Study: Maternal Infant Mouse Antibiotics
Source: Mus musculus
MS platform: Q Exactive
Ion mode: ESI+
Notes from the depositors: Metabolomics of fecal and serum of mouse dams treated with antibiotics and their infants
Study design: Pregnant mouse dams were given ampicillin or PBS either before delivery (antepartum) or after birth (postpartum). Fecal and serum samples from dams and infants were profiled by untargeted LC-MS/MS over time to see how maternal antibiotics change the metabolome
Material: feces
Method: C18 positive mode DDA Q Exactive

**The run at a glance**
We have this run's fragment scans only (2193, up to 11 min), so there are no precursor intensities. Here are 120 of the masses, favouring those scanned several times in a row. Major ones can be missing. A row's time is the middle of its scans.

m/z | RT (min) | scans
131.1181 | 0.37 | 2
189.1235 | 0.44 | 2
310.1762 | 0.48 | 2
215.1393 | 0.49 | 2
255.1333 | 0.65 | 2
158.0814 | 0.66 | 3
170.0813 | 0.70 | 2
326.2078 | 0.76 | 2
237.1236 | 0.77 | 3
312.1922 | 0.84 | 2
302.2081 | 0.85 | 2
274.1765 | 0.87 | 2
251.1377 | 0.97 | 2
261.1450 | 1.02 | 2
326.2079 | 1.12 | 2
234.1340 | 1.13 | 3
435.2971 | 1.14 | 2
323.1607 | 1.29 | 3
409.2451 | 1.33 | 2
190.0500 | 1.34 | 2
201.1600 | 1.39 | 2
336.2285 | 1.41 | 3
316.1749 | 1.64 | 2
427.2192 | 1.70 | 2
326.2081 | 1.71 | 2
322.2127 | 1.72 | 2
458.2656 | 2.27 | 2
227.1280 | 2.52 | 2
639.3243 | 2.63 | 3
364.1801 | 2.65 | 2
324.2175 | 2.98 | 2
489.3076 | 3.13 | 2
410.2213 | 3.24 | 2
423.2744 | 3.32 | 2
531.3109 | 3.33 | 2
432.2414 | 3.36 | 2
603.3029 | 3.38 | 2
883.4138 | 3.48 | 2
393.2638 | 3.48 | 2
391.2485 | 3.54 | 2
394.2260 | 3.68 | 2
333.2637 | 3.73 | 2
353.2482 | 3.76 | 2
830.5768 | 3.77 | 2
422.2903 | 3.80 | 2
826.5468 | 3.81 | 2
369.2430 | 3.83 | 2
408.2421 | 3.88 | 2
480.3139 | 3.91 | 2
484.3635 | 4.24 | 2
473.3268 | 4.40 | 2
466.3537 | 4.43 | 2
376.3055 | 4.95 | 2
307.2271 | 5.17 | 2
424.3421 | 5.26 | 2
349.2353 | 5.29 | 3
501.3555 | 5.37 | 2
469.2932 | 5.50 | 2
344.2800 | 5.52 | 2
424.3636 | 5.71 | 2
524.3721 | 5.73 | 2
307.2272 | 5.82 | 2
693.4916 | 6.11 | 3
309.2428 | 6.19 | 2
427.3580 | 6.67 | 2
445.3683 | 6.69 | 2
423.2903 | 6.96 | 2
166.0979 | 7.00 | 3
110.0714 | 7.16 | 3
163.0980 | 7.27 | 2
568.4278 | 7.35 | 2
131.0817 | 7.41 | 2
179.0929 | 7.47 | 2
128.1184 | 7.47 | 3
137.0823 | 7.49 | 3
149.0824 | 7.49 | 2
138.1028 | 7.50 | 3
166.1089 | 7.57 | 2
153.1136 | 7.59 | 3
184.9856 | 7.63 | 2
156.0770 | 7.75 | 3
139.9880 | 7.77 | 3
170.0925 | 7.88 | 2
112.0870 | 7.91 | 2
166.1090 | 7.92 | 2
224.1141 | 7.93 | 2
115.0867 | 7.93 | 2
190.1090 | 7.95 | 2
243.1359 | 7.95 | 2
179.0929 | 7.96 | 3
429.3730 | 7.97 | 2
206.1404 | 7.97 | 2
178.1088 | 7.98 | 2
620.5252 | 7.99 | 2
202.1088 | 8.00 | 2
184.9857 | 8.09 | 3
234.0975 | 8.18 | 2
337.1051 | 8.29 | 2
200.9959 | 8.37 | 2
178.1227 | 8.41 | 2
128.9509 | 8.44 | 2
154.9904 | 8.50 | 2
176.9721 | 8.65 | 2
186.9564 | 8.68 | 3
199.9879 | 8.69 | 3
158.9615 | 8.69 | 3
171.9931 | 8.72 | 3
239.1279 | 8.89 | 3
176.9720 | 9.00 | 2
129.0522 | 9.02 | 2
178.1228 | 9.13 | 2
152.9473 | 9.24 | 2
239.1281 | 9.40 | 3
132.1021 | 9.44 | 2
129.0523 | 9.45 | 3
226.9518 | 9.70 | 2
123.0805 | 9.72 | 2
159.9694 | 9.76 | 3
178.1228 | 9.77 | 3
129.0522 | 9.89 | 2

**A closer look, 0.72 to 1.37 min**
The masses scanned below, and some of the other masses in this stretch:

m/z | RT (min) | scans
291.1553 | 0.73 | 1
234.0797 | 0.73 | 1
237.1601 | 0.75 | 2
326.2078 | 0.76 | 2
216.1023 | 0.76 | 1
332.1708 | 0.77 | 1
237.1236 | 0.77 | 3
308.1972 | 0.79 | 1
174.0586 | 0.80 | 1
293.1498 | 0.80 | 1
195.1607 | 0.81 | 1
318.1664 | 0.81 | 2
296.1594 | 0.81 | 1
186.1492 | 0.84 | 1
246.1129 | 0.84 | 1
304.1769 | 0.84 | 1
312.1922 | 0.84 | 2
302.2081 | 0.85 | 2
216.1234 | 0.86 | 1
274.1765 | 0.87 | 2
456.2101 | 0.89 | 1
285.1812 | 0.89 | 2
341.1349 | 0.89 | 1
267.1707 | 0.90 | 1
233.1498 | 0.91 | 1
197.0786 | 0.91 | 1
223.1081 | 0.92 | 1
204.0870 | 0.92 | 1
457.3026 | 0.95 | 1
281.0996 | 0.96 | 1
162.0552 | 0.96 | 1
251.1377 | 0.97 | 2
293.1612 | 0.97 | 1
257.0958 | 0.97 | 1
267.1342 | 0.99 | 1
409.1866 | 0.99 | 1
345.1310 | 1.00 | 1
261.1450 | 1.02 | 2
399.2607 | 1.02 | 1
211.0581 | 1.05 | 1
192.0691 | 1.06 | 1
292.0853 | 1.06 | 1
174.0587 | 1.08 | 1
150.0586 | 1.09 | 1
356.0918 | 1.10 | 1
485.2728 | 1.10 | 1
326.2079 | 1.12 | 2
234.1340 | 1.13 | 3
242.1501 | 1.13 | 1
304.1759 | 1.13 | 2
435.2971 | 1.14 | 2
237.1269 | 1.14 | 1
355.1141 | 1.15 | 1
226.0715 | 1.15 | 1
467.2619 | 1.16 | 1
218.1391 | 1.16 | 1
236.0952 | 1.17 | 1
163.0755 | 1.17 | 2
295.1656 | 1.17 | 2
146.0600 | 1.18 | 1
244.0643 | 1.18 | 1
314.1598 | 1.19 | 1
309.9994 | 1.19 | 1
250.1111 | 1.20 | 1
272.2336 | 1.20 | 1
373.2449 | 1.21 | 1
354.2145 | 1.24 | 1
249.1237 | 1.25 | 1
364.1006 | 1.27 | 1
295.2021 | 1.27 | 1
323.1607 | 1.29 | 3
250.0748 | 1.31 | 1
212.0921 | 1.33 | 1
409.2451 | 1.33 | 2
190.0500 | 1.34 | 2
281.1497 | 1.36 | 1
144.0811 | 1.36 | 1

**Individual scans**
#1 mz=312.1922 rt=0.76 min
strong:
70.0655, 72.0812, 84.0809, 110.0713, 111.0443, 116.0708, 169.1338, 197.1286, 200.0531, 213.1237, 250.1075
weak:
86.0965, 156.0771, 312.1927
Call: Ion C15H26N3O4+, likely [M+H]+ of C15H25N3O4; structure open. Estimated probability 0.95.
Peak formulas, by exact mass:
- 70.0655 C4H8N+
- 72.0812 C4H10N+
- 84.0809 C5H10N+
- 86.0965 C5H12N+
- 110.0713 C5H8N3+
- 111.0443 C6H7O2+
- 116.0708 C5H10NO2+
- 156.0771 C6H10N3O2+
- 169.1338 C9H17N2O+
- 197.1286 C10H17N2O2+
- 213.1237 C10H17N2O3+ (loss of C5H9NO)
- 312.1927 C15H26N3O4+ precursor
Possible structures for C15H25N3O4 [M+H]+ (probability):
- Val-pro-pro, CC(C)C(N)C(=O)N1CCCC1C(=O)N1CCCC1C(=O)O: 0.07
- Pro-Val-Pro, CC(C)C(NC(=O)C1CCCN1)C(=O)N1CCCC1C(=O)O: 0.05
- none of these: 0.88

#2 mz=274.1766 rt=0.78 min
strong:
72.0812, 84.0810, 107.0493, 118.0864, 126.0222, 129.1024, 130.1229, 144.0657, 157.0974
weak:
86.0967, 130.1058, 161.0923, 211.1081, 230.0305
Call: Ion C12H24N3O4+, likely [M+H]+ of C12H23N3O4; structure open. Estimated probability 0.95.
Peak formulas, by exact mass:
- 72.0812 C4H10N+
- 84.0810 C5H10N+
- 86.0967 C5H12N+
- 107.0493 C7H7O+
- 118.0864 C5H12NO2+
- 129.1024 C6H13N2O+
- 130.1229 C7H16NO+
- 144.0657 C6H10NO3+
- 157.0974 C7H13N2O2+
- 161.0923 C6H13N2O3+
Possible structures for C12H23N3O4 [M+H]+ (probability):
- Gly-Val-Val, CC(C)C(NC(=O)C(NC(=O)CN)C(C)C)C(=O)O: 0.45
- Val-Gly-Val, CC(C)C(N)C(=O)NCC(=O)NC(C(=O)O)C(C)C: 0.05
- none of these: 0.50

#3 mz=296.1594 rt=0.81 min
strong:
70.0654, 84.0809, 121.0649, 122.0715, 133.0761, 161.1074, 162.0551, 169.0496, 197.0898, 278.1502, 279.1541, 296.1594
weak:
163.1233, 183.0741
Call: Elutes with scan 2, and the two masses fit one molecule, C12H23N3O4, as [M+H]+ there and [M+Na]+ here. Without that clue: Low-mass fragments fit 169.0496 C8H9O4+, 163.1233 C10H15N2+, 161.1074 C10H13N2+, 133.0761 C8H9N2+, 122.0715 C6H8N3+, 121.0649 C8H9O+, 84.0809 C5H10N+, 70.0654 C4H8N+.

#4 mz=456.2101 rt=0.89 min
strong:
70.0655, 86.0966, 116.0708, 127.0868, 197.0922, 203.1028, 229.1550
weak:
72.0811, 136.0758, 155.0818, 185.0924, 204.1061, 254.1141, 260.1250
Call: Ion C19H30N5O8+, likely [M+H]+ of C19H29N5O8; structure open. Estimated probability 0.95. Class: Polypeptides.
Peak formulas, by exact mass:
- 70.0655 C4H8N+
- 72.0811 C4H10N+
- 86.0966 C5H12N+
- 116.0708 C5H10NO2+
- 127.0868 C6H11N2O+
- 136.0758 C8H10NO+
- 155.0818 C7H11N2O2+
- 185.0924 C8H13N2O3+
- 197.0922 C9H13N2O3+
- 203.1028 C8H15N2O4+
- 229.1550 C11H21N2O3+
- 260.1250 C10H18N3O5+
Possible structures for C19H29N5O8 [M+H]+ (probability):
- CC(=O)NCC(=O)N1CCCC1C(=O)NCC(=O)N1CCCC1C(=O)NC(CO)C(=O)O (in silico): 0.13
- none of these: 0.87

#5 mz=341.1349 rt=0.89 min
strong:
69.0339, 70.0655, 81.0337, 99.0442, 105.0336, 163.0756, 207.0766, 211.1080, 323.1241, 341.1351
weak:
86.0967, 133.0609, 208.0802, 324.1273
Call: Ion C15H21N2O7+, likely [M+H]+ of C15H20N2O7; structure open. Estimated probability 0.77.
Peak formulas, by exact mass:
- 69.0339 C4H5O+
- 70.0655 C4H8N+
- 81.0337 C5H5O+
- 86.0967 C5H12N+
- 99.0442 C5H7O2+
- 105.0336 C7H5O+
- 133.0609 C4H9N2O3+
- 163.0756 C10H11O2+
- 207.0766 C10H11N2O3+
- 211.1080 C10H15N2O3+
- 323.1241 C15H19N2O6+ (loss of H2O)
- 341.1351 C15H21N2O7+ precursor
Possible structures for C15H20N2O7 [M+H]+ (probability):
- Cc1cc2[nH]c(=O)c(=O)n(CC(O)C(O)C(O)CO)c2cc1CO (in silico): 0.09
- Cc1cc2[nH]c(=O)c(=O)n(CC(O)C(O)C(O)CO)c2c(O)c1C (in silico): 0.03
- none of these: 0.88

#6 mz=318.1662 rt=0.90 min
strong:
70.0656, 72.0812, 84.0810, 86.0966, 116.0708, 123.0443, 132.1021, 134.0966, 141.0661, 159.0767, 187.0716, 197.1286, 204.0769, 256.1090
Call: Ion C13H24N3O6+, likely [M+H]+ of C13H23N3O6; structure open. Estimated probability 0.94.
Peak formulas, by exact mass:
- 70.0656 C4H8N+
- 72.0812 C4H10N+
- 84.0810 C5H10N+
- 86.0966 C5H12N+
- 116.0708 C5H10NO2+
- 123.0443 C7H7O2+
- 132.1021 C6H14NO2+
- 134.0966 C9H12N+
- 141.0661 C6H9N2O2+
- 159.0767 C6H11N2O3+
- 187.0716 C7H11N2O4+
- 197.1286 C10H17N2O2+
- 204.0769 C10H10N3O2+
Possible structures for C13H23N3O6 [M+H]+ (probability):
- Glu-Gly-Ile, CCC(C)C(NC(=O)CNC(=O)C(N)CCC(=O)O)C(=O)O: 0.09
- Glu-Gly-Leu, CC(C)CC(NC(=O)CNC(=O)C(N)CCC(=O)O)C(=O)O: 0.04
- Gly-Glu-Ile, CCC(C)C(NC(=O)C(CCC(=O)O)NC(=O)CN)C(=O)O: 0.04
- Gly-Glu-Leu, CC(C)CC(NC(=O)C(CCC(=O)O)NC(=O)CN)C(=O)O: 0.03
- none of these: 0.80

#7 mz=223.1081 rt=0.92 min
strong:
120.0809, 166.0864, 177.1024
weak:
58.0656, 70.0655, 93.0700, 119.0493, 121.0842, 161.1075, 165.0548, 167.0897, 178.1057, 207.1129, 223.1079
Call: C11H14N2O3, seen as [M+H]+. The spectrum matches Glycyl-L-phenylalanine, NCC(=O)NC(Cc1ccccc1)C(=O)O (MSI level 2). Isomers are not excluded. Compound class: Organic acids and derivatives / Carboxylic acids and derivatives.
Peak formulas, by exact mass:
- 58.0656 C3H8N+
- 93.0700 C7H9+
- 119.0493 C8H7O+
- 120.0809 C8H10N+ phenylalanine immonium
- 165.0548 C9H9O3+ (loss of C2H6N2)
- 166.0864 C9H12NO2+ (loss of C2H3NO)
- 177.1024 C10H13N2O+ (loss of CH2O2)
- 223.1079 C11H15N2O3+ precursor

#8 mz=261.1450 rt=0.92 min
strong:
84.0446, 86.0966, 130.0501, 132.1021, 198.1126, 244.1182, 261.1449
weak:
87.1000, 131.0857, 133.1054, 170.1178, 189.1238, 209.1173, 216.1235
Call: C11H20N2O5, seen as [M+H]+. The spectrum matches gamma-Glutamylleucine, CC(C)CC(N=C(O)CCC(N)C(=O)O)C(=O)O (MSI level 2). Regioisomers cannot be ruled out by MS2. Class: Organic acids and derivatives / Carboxylic acids and derivatives.
Peak formulas, by exact mass:
- 84.0446 C4H6NO+
- 86.0966 C5H12N+
- 130.0501 C5H8NO3+
- 132.1021 C6H14NO2+
- 170.1178 C9H16NO2+ (loss of C2H5NO3)
- 198.1126 C10H16NO3+ (loss of CH5NO2)
- 244.1182 C11H18NO5+ (loss of NH3)
- 261.1449 C11H21N2O5+ precursor

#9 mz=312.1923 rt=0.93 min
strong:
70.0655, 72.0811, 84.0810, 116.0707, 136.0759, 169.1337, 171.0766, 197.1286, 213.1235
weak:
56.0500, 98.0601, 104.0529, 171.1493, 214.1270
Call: Formula C15H25N3O4, ion [M+H]+. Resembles Val-pro-pro (CC(C)C(N)C(=O)N1CCCC1C(=O)N1CCCC1C(=O)O) but not peak for peak; possibly an isomer.
Peak formulas, by exact mass:
- 70.0655 C4H8N+
- 72.0811 C4H10N+
- 116.0707 C5H10NO2+
- 169.1337 C9H17N2O+
- 197.1286 C10H17N2O2+
- 213.1235 C10H17N2O3+ (loss of C5H9NO)

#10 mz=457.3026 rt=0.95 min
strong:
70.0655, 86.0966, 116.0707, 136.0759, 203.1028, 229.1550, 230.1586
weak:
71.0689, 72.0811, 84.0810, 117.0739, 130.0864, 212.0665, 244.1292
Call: Ion formula C22H41N4O6+; adduct and structure open. Estimated probability 0.99. Class: Carboxylic acids and derivatives.
Peak formulas, by exact mass:
- 70.0655 C4H8N+
- 72.0811 C4H10N+
- 84.0810 C5H10N+
- 86.0966 C5H12N+
- 116.0707 C5H10NO2+
- 136.0759 C8H10NO+
- 203.1028 C8H15N2O4+
- 212.0665 C8H10N3O4+
- 229.1550 C11H21N2O3+
- 244.1292 C10H18N3O4+

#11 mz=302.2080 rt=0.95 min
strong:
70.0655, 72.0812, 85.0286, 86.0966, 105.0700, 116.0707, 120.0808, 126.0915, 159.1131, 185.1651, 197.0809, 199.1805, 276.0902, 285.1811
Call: Ion formula probably C14H28N3O4+. Estimated probability 0.55.
Peak formulas, by exact mass:
- 70.0655 C4H8N+
- 72.0812 C4H10N+
- 85.0286 C4H5O2+
- 86.0966 C5H12N+
- 105.0700 C8H9+
- 116.0707 C5H10NO2+
- 120.0808 C8H10N+
- 126.0915 C7H12NO+
- 159.1131 C7H15N2O2+
- 185.1651 C10H21N2O+
- 199.1805 C11H23N2O+
- 285.1811 C14H25N2O4+ (loss of NH3)
Possible structures for C14H27N3O4 [M+H]+ (probability):
- Leu-Val-Ala, CC(C)CC(N)C(=O)NC(C(=O)NC(C)C(=O)O)C(C)C: 0.06
- Ile-Gly-Ile, CCC(C)C(N)C(=O)NCC(=O)NC(C(=O)O)C(C)CC: 0.06
- Leu-Ala-Val, CC(C)CC(N)C(=O)NC(C)C(=O)NC(C(=O)O)C(C)C: 0.03
- Ile-Val-Ala, CCC(C)C(N)C(=O)NC(C(=O)NC(C)C(=O)O)C(C)C: 0.03
- none of these: 0.82

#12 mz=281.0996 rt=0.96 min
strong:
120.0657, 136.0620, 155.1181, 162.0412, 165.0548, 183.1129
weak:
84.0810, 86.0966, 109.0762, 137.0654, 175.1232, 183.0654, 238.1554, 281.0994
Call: Ion C10H13N6O4+, likely [M+H]+ of C10H12N6O4; structure open. Estimated probability 0.99.
Peak formulas, by exact mass:
- 84.0810 C5H10N+
- 109.0762 C6H9N2+
- 120.0657 C4H10NO3+
- 136.0620 C5H6N5+
- 162.0412 C6H4N5O+
- 281.0994 C10H13N6O4+ precursor
Possible structures for C10H12N6O4 [M+H]+ (probability):
- 3-hydroxy-2-(7H-purin-6-ylcarbamoylamino)butanoic acid, CC(O)C(NC(=O)Nc1ncnc2nc[nH]c12)C(=O)O: 0.44
- none of these: 0.56

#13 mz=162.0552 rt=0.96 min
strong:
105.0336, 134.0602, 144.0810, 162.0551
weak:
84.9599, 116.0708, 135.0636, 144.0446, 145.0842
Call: Ion formula C9H8NO2+; adduct and structure open. Estimated probability 1.00.
Peak formulas, by exact mass:
- 105.0336 C7H5O+ (loss of C2H3NO)
- 134.0602 C8H8NO+ (loss of CO)
- 162.0551 C9H8NO2+ precursor

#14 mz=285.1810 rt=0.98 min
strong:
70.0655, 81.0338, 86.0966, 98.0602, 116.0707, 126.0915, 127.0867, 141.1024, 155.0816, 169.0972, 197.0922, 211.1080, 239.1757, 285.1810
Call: Ion formula probably C14H25N2O4+. Estimated probability 0.89.
Peak formulas, by exact mass:
- 70.0655 C4H8N+
- 81.0338 C5H5O+
- 86.0966 C5H12N+
- 98.0602 C5H8NO+
- 116.0707 C5H10NO2+
- 126.0915 C7H12NO+
- 127.0867 C6H11N2O+
- 141.1024 C7H13N2O+
- 155.0816 C7H11N2O2+
- 169.0972 C8H13N2O2+
- 197.0922 C9H13N2O3+ (loss of C5H12O)
- 211.1080 C10H15N2O3+ (loss of C4H10O)
- 239.1757 C13H23N2O2+ (loss of CH2O2)
- 285.1810 C14H25N2O4+ precursor

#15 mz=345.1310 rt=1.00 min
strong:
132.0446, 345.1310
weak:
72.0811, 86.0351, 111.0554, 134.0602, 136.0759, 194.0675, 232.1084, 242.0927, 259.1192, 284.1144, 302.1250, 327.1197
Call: Best formula C15H16N6O4 as [M+H]+; not identified further.
Peak formulas, by exact mass:
- 72.0811 C4H10N+
- 111.0554 C5H7N2O+
- 132.0446 C8H6NO+
- 134.0602 C8H8NO+
- 136.0759 C8H10NO+
- 194.0675 C7H8N5O2+
- 232.1084 C12H14N3O2+
- 242.0927 C13H12N3O2+
- 259.1192 C13H15N4O2+ (loss of C2H2N2O2)
- 284.1144 C14H14N5O2+ (loss of CH3NO2)
- 302.1250 C14H16N5O3+ (loss of HNCO)
- 327.1197 C15H15N6O3+ (loss of H2O)
- 345.1310 C15H17N6O4+ precursor

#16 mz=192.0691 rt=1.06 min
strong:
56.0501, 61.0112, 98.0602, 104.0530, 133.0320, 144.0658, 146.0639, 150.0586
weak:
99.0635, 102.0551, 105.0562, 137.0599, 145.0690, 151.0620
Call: Level 2: N-acetyl-dl-methionine | C7H13NO3S | [M+H]+ | CSCCC(NC(C)=O)C(=O)O Ambiguous: CCCC(=O)NC(CS)C(=O)O fits too. Belongs to Organic acids and derivatives / Carboxylic acids and derivatives.
Peak formulas, by exact mass:
- 56.0501 C3H6N+
- 61.0112 C2H5S+
- 98.0602 C5H8NO+ (loss of C2H6O2S)
- 102.0551 C4H8NO2+ (loss of C3H6OS)
- 104.0530 C4H10NS+ (loss of C3H4O3)
- 133.0320 C5H9O2S+ (loss of C2H5NO)
- 144.0658 C6H10NO3+ (loss of CH4S)
- 146.0639 C6H12NOS+ (loss of CH2O2)
- 150.0586 C5H12NO2S+ (loss of C2H2O)

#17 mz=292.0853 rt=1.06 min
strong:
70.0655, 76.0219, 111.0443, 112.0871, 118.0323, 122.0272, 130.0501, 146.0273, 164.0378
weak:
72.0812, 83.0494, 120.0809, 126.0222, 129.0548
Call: Ion C11H18NO6S+, likely [M+H]+ of C11H17NO6S; structure open. Estimated probability 0.97. Class: Carboxylic acids and derivatives.
Peak formulas, by exact mass:
- 70.0655 C4H8N+
- 72.0812 C4H10N+
- 76.0219 C2H6NS+
- 83.0494 C5H7O+
- 111.0443 C6H7O2+
- 118.0323 C4H8NOS+
- 120.0809 C8H10N+
- 122.0272 C3H8NO2S+
- 126.0222 C2H8NO3S+
- 129.0548 C6H9O3+
- 130.0501 C5H8NO3+
- 146.0273 C5H8NO2S+
- 164.0378 C5H10NO3S+

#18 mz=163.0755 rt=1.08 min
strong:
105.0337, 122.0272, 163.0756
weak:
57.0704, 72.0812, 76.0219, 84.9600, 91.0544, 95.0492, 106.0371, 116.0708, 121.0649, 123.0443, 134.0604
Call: Ion formula C10H11O2+; adduct and structure open. May be an in-source fragment. Estimated probability 1.00.
Peak formulas, by exact mass:
- 91.0544 C7H7+ (loss of C3H4O2)
- 105.0337 C7H5O+ (loss of C3H6O)
- 121.0649 C8H9O+ (loss of C2H2O)
- 123.0443 C7H7O2+ (loss of C3H4)
- 163.0756 C10H11O2+ precursor

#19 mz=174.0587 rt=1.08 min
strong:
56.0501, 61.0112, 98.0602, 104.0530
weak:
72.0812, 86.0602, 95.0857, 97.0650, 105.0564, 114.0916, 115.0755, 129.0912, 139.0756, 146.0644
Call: Appears at about the same time as scan 16, and together they fit one molecule, C7H13NO3S, as [M+H]+ there and [M+H-H2O]+ here. That would make the ion C7H12NO2S+.
Peak formulas, by exact mass:
- 56.0501 C3H6N+
- 61.0112 C2H5S+
- 72.0812 C4H10N+
- 86.0602 C4H8NO+ (loss of C3H4OS)
- 97.0650 C6H9O+ (loss of CH3NOS)
- 98.0602 C5H8NO+ (loss of C2H4OS)
- 104.0530 C4H10NS+ (loss of C3H2O2)
- 114.0916 C6H12NO+ (loss of COS)
- 146.0644 C6H12NOS+ (loss of CO)

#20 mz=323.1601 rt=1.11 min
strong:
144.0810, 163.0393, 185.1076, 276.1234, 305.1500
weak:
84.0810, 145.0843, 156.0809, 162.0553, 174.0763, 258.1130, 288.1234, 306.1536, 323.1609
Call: Ion C16H23N2O5+, likely [M+H]+ of C16H22N2O5; structure open. Estimated probability 0.94.
Peak formulas, by exact mass:
- 84.0810 C5H10N+
- 144.0810 C10H10N+
- 162.0553 C9H8NO2+
- 163.0393 C9H7O3+
- 174.0763 C7H12NO4+
- 185.1076 C12H13N2+
- 276.1234 C15H18NO4+ (loss of CH5NO)
- 288.1234 C16H18NO4+ (loss of H2O + NH3)
- 305.1500 C16H21N2O4+ (loss of H2O)
- 323.1609 C16H23N2O5+ precursor
Possible structures for C16H22N2O5 [M+H]+ (probability):
- OCC1OC(O)C(NCCc2c[nH]c3ccccc23)C(O)C1O (in silico): 0.09
- O=CC(NCCc1c[nH]c2ccccc12)C(O)C(O)C(O)CO (in silico): 0.03
- OCC1OC(NCCc2c[nH]c3ccccc23)C(O)C(O)C1O (in silico): 0.03
- none of these: 0.85

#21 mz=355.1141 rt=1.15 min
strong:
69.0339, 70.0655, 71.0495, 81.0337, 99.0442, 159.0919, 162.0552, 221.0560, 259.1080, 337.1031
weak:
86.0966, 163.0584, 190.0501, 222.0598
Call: Best formula C15H18N2O8 as [M+H]+; not identified further.
Peak formulas, by exact mass:
- 69.0339 C4H5O+
- 70.0655 C4H8N+
- 71.0495 C4H7O+
- 81.0337 C5H5O+
- 86.0966 C5H12N+
- 99.0442 C5H7O2+
- 159.0919 C10H11N2+
- 162.0552 C9H8NO2+
- 190.0501 C10H8NO3+
- 221.0560 C10H9N2O4+
- 259.1080 C14H15N2O3+ (loss of CH4O5)
- 337.1031 C15H17N2O7+ (loss of H2O)

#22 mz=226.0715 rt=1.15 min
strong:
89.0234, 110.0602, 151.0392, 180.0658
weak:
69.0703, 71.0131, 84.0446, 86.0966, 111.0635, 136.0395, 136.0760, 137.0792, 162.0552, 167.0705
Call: Ion C10H12NO5+, likely [M+H]+ of C10H11NO5; structure open. Estimated probability 0.94.
Peak formulas, by exact mass:
- 69.0703 C5H9+
- 71.0131 C3H3O2+
- 84.0446 C4H6NO+
- 89.0234 C3H5O3+
- 110.0602 C6H8NO+
- 136.0395 C7H6NO2+ (loss of C3H6O3)
- 136.0760 C8H10NO+ (loss of C2H2O4)
- 151.0392 C8H7O3+ (loss of C2H5NO2)
- 162.0552 C9H8NO2+ (loss of CH2O2 + H2O)
- 167.0705 C9H11O3+ (loss of CHNO2)
- 180.0658 C9H10NO3+ (loss of CH2O2)

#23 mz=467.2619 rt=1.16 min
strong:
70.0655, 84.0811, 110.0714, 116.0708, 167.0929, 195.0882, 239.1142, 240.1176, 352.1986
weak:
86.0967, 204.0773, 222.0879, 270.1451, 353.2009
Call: Ion C21H35N6O6+, likely [M+H]+ of C21H34N6O6; structure open. Estimated probability 0.97. Class: Polypeptides.
Peak formulas, by exact mass:
- 70.0655 C4H8N+
- 84.0811 C5H10N+
- 86.0967 C5H12N+
- 110.0714 C5H8N3+
- 116.0708 C5H10NO2+
- 167.0929 C7H11N4O+
- 195.0882 C8H11N4O2+
- 204.0773 C10H10N3O2+
- 222.0879 C10H12N3O3+
- 239.1142 C10H15N4O3+
- 270.1451 C12H20N3O4+
- 352.1986 C16H26N5O4+

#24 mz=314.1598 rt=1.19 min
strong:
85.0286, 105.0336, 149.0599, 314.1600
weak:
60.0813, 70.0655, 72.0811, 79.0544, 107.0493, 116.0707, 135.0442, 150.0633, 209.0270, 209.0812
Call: Ion formula C15H24NO6+; adduct and structure open. Estimated probability 0.96.
Peak formulas, by exact mass:
- 60.0813 C3H10N+
- 70.0655 C4H8N+
- 72.0811 C4H10N+
- 79.0544 C6H7+
- 85.0286 C4H5O2+
- 105.0336 C7H5O+
- 107.0493 C7H7O+
- 116.0707 C5H10NO2+
- 135.0442 C8H7O2+
- 149.0599 C9H9O2+
- 209.0812 C11H13O4+
- 314.1600 C15H24NO6+ precursor

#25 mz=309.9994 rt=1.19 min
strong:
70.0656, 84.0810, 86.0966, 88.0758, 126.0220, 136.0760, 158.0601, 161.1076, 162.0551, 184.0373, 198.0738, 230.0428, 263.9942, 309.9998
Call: Ion formula probably C10H9NNaO7S+. This ion alone may not settle the call.

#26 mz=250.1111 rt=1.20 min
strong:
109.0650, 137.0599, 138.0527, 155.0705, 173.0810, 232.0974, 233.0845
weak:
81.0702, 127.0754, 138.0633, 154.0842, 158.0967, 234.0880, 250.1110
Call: Ion formula probably C10H20NO4S+. Estimated probability 0.70.
Peak formulas, by exact mass:
- 81.0702 C6H9+
- 109.0650 C7H9O+
- 127.0754 C7H11O2+
- 137.0599 C8H9O2+
- 155.0705 C8H11O3+
- 173.0810 C8H13O4+ (loss of C2H7NS)
- 233.0845 C10H17O4S+ (loss of NH3)
- 250.1110 C10H20NO4S+ precursor

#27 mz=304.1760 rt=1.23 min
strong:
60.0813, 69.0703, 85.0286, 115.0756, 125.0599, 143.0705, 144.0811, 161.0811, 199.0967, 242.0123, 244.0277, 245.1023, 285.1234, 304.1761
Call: Fragments are those of a acylcarnitine. Mass fits CAR 7:1;O2, C14H25NO6, as [M+H]+.
Peak formulas, by exact mass:
- 60.0813 C3H10N+
- 69.0703 C5H9+
- 85.0286 C4H5O2+
- 115.0756 C6H11O2+
- 125.0599 C7H9O2+
- 143.0705 C7H11O3+
- 144.0811 C10H10N+
- 161.0811 C7H13O4+
- 199.0967 C10H15O4+
- 245.1023 C11H17O6+ (loss of C3H9N)
- 304.1761 C14H26NO6+ precursor

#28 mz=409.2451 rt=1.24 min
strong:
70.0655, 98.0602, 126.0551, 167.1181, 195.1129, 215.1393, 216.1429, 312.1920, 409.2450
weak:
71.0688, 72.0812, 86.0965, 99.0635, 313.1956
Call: Ion C20H33N4O5+, likely [M+H]+ of C20H32N4O5; structure open. Estimated probability 1.00. Class: Polypeptides.
Peak formulas, by exact mass:
- 70.0655 C4H8N+
- 98.0602 C5H8NO+
- 126.0551 C6H8NO2+
- 167.1181 C9H15N2O+
- 195.1129 C10H15N2O2+
- 215.1393 C10H19N2O3+
- 312.1920 C15H26N3O4+ (loss of C5H7NO)
- 409.2450 C20H33N4O5+ precursor
Possible structures for C20H32N4O5 [M+H]+ (probability):
- CC(C)C(NC(=O)C1CCCN1C(=O)C1CCCN1C(=O)C1CCCN1)C(=O)O (in silico): 0.22
- none of these: 0.78

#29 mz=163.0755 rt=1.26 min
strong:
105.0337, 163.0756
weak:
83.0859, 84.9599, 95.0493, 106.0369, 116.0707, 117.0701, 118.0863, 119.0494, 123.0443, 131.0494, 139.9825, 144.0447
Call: Ion formula C10H11O2+; adduct and structure open. Estimated probability 1.00.
Peak formulas, by exact mass:
- 95.0493 C6H7O+ (loss of C4H4O)
- 105.0337 C7H5O+ (loss of C3H6O)
- 123.0443 C7H7O2+ (loss of C3H4)
- 163.0756 C10H11O2+ precursor
Possible structures for C10H10O2 [M+H]+ (probability):
- Benzoylacetone, CC(=O)CC(=O)c1ccccc1: 0.48
- Allyl benzoate, C=CCOC(=O)c1ccccc1: 0.10
- none of these: 0.42

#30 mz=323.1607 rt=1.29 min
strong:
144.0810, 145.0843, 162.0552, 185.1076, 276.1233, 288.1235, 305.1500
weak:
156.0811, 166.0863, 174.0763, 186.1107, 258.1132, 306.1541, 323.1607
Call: Ion C16H23N2O5+, likely [M+H]+ of C16H22N2O5; structure open. Estimated probability 0.98.
Peak formulas, by exact mass:
- 144.0810 C10H10N+
- 156.0811 C11H10N+
- 162.0552 C9H8NO2+
- 174.0763 C7H12NO4+
- 185.1076 C12H13N2+
- 276.1233 C15H18NO4+ (loss of CH5NO)
- 288.1235 C16H18NO4+ (loss of H2O + NH3)
- 305.1500 C16H21N2O4+ (loss of H2O)
- 323.1607 C16H23N2O5+ precursor

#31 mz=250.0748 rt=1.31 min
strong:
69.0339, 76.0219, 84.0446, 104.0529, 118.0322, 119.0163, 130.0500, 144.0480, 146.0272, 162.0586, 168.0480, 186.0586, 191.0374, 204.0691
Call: Ion C9H16NO5S+, likely [M+H]+ of C9H15NO5S; structure open. Estimated probability 0.97.
Peak formulas, by exact mass:
- 69.0339 C4H5O+
- 76.0219 C2H6NS+
- 84.0446 C4H6NO+
- 104.0529 C4H10NS+
- 118.0322 C4H8NOS+
- 119.0163 C4H7O2S+
- 130.0500 C5H8NO3+
- 144.0480 C6H10NOS+
- 146.0272 C5H8NO2S+
- 162.0586 C6H12NO2S+ (loss of C3H4O3)
- 168.0480 C8H10NOS+
- 186.0586 C8H12NO2S+ (loss of CH2O2 + H2O)
- 191.0374 C7H11O4S+ (loss of C2H5NO)
- 204.0691 C8H14NO3S+ (loss of CH2O2)
Possible structures for C9H15NO5S [M+H]+ (probability):
- CC(=O)NC(CSCC(C)C(=O)O)C(=O)O: 0.35
- 3-[(2R)-2-acetamido-2-carboxyethyl]sulfanylbutanoic acid, CC(=O)NC(CSC(C)CC(=O)O)C(=O)O: 0.26
- none of these: 0.39

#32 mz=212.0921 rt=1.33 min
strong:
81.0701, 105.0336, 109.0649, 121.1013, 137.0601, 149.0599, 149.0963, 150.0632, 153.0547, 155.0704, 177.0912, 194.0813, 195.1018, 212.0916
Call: Ion formula C10H14NO4+; adduct and structure open. Estimated probability 0.99.
Peak formulas, by exact mass:
- 81.0701 C6H9+
- 105.0336 C7H5O+
- 109.0649 C7H9O+
- 137.0601 C8H9O2+ (loss of C2H5NO2)
- 149.0599 C9H9O2+ (loss of CH5NO2)
- 153.0547 C8H9O3+ (loss of C2H5NO)
- 155.0704 C8H11O3+ (loss of C2H3NO)
- 194.0813 C10H12NO3+ (loss of H2O)
- 212.0916 C10H14NO4+ precursor

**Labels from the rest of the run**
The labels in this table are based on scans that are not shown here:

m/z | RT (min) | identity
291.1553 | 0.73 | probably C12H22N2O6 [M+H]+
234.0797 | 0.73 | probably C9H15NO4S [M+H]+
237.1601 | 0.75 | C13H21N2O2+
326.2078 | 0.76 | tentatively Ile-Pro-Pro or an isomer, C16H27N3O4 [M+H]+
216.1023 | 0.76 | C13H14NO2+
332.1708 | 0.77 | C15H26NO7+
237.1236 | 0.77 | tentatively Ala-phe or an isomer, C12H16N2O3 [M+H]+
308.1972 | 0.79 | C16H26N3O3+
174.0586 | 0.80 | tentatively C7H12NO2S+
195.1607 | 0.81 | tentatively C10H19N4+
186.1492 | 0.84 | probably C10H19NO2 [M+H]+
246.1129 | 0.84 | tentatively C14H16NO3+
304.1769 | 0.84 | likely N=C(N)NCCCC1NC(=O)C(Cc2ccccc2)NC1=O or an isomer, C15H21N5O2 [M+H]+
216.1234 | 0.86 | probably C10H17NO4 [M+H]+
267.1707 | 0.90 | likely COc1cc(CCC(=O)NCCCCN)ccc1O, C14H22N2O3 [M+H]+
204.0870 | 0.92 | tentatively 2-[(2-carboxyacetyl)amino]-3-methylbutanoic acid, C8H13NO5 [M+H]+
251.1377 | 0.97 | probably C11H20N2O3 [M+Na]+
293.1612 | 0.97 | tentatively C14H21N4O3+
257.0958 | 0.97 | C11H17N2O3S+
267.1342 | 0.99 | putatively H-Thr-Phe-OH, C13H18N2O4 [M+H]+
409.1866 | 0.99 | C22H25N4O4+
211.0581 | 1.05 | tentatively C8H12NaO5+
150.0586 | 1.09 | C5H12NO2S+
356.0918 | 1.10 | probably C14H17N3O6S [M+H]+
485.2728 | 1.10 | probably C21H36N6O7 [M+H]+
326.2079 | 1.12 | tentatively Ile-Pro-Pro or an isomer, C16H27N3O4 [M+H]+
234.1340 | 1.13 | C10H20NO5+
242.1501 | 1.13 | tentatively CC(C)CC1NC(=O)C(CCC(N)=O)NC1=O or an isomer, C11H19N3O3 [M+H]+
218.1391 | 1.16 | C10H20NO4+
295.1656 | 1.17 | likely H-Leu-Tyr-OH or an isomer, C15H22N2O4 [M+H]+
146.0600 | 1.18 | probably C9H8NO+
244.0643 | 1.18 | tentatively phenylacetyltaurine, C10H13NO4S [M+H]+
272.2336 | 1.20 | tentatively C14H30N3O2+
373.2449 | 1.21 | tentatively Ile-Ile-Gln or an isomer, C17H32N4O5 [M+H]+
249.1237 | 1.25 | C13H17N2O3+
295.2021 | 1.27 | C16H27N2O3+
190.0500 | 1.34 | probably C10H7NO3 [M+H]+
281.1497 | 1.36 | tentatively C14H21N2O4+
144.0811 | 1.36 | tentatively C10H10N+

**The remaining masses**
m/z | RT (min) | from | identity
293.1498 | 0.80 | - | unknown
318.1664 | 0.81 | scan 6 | probably C13H23N3O6 [M+H]+
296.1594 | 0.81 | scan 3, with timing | probably [M+Na]+ of the molecule that gives 274.1765 (C12H23N3O4)
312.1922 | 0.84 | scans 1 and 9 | tentatively Val-pro-pro or an isomer, C15H25N3O4 [M+H]+
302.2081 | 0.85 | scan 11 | tentatively C14H28N3O4+
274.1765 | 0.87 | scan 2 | probably C12H23N3O4 [M+H]+
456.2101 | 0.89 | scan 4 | probably C19H29N5O8 [M+H]+
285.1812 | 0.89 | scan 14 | tentatively C14H25N2O4+
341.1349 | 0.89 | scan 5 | probably C15H20N2O7 [M+H]+
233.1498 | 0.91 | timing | probably [M+NH4]+ of the molecule that gives 216.1234 (C10H17NO4)
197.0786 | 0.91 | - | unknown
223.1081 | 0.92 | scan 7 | putatively Glycyl-L-phenylalanine, C11H14N2O3 [M+H]+
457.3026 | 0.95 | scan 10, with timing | probably [2M+H]+ of the molecule that gives 251.1377 (C11H20N2O3)
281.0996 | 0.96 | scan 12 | probably C10H12N6O4 [M+H]+
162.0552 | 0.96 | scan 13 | C9H8NO2+
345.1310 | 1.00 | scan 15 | probably C15H16N6O4 [M+H]+
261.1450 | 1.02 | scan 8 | putatively gamma-Glutamylleucine or an isomer, C11H20N2O5 [M+H]+
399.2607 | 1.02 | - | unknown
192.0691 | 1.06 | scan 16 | putatively N-acetyl-dl-methionine or an isomer, C7H13NO3S [M+H]+
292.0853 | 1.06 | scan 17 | probably C11H17NO6S [M+H]+
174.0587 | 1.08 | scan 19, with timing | probably [M+H-H2O]+ of the molecule that gives 192.0691 (putatively N-acetyl-dl-methionine or an isomer)
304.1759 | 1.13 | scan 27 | CAR 7:1;O2, C14H25NO6 [M+H]+
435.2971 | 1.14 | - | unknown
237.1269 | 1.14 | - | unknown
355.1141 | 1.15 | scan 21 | probably C15H18N2O8 [M+H]+
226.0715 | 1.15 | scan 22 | probably C10H11NO5 [M+H]+
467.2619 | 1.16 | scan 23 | probably C21H34N6O6 [M+H]+
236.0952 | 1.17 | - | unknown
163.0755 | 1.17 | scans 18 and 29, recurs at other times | C10H11O2+ (perhaps background, or a peak's tail)
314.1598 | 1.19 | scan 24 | C15H24NO6+
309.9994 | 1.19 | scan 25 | tentatively C10H9NNaO7S+
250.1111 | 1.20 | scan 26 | tentatively C10H20NO4S+
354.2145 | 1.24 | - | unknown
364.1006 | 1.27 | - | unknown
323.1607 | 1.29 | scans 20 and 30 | probably C16H22N2O5 [M+H]+
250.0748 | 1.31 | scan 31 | probably C9H15NO5S [M+H]+
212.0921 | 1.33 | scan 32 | C10H14NO4+
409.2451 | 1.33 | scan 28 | probably C20H32N4O5 [M+H]+

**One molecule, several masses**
- At 0.86 min, 2 masses probably come from one molecule, C10H17NO4: 216.1234 [M+H]+ and 233.1498 [M+NH4]+.
- At 0.87 min, 2 masses probably come from one molecule, C12H23N3O4: 274.1765 [M+H]+ and 296.1594 [M+Na]+.
- At 0.97 min, 2 masses probably come from one molecule, C11H20N2O3: 251.1377 [M+Na]+ and 457.3026 [2M+H]+.
- At 1.06 min, 2 masses probably come from one molecule, putatively N-acetyl-dl-methionine or an isomer (C7H13NO3S): 192.0691 [M+H]+ and 174.0587 [M+H-H2O]+.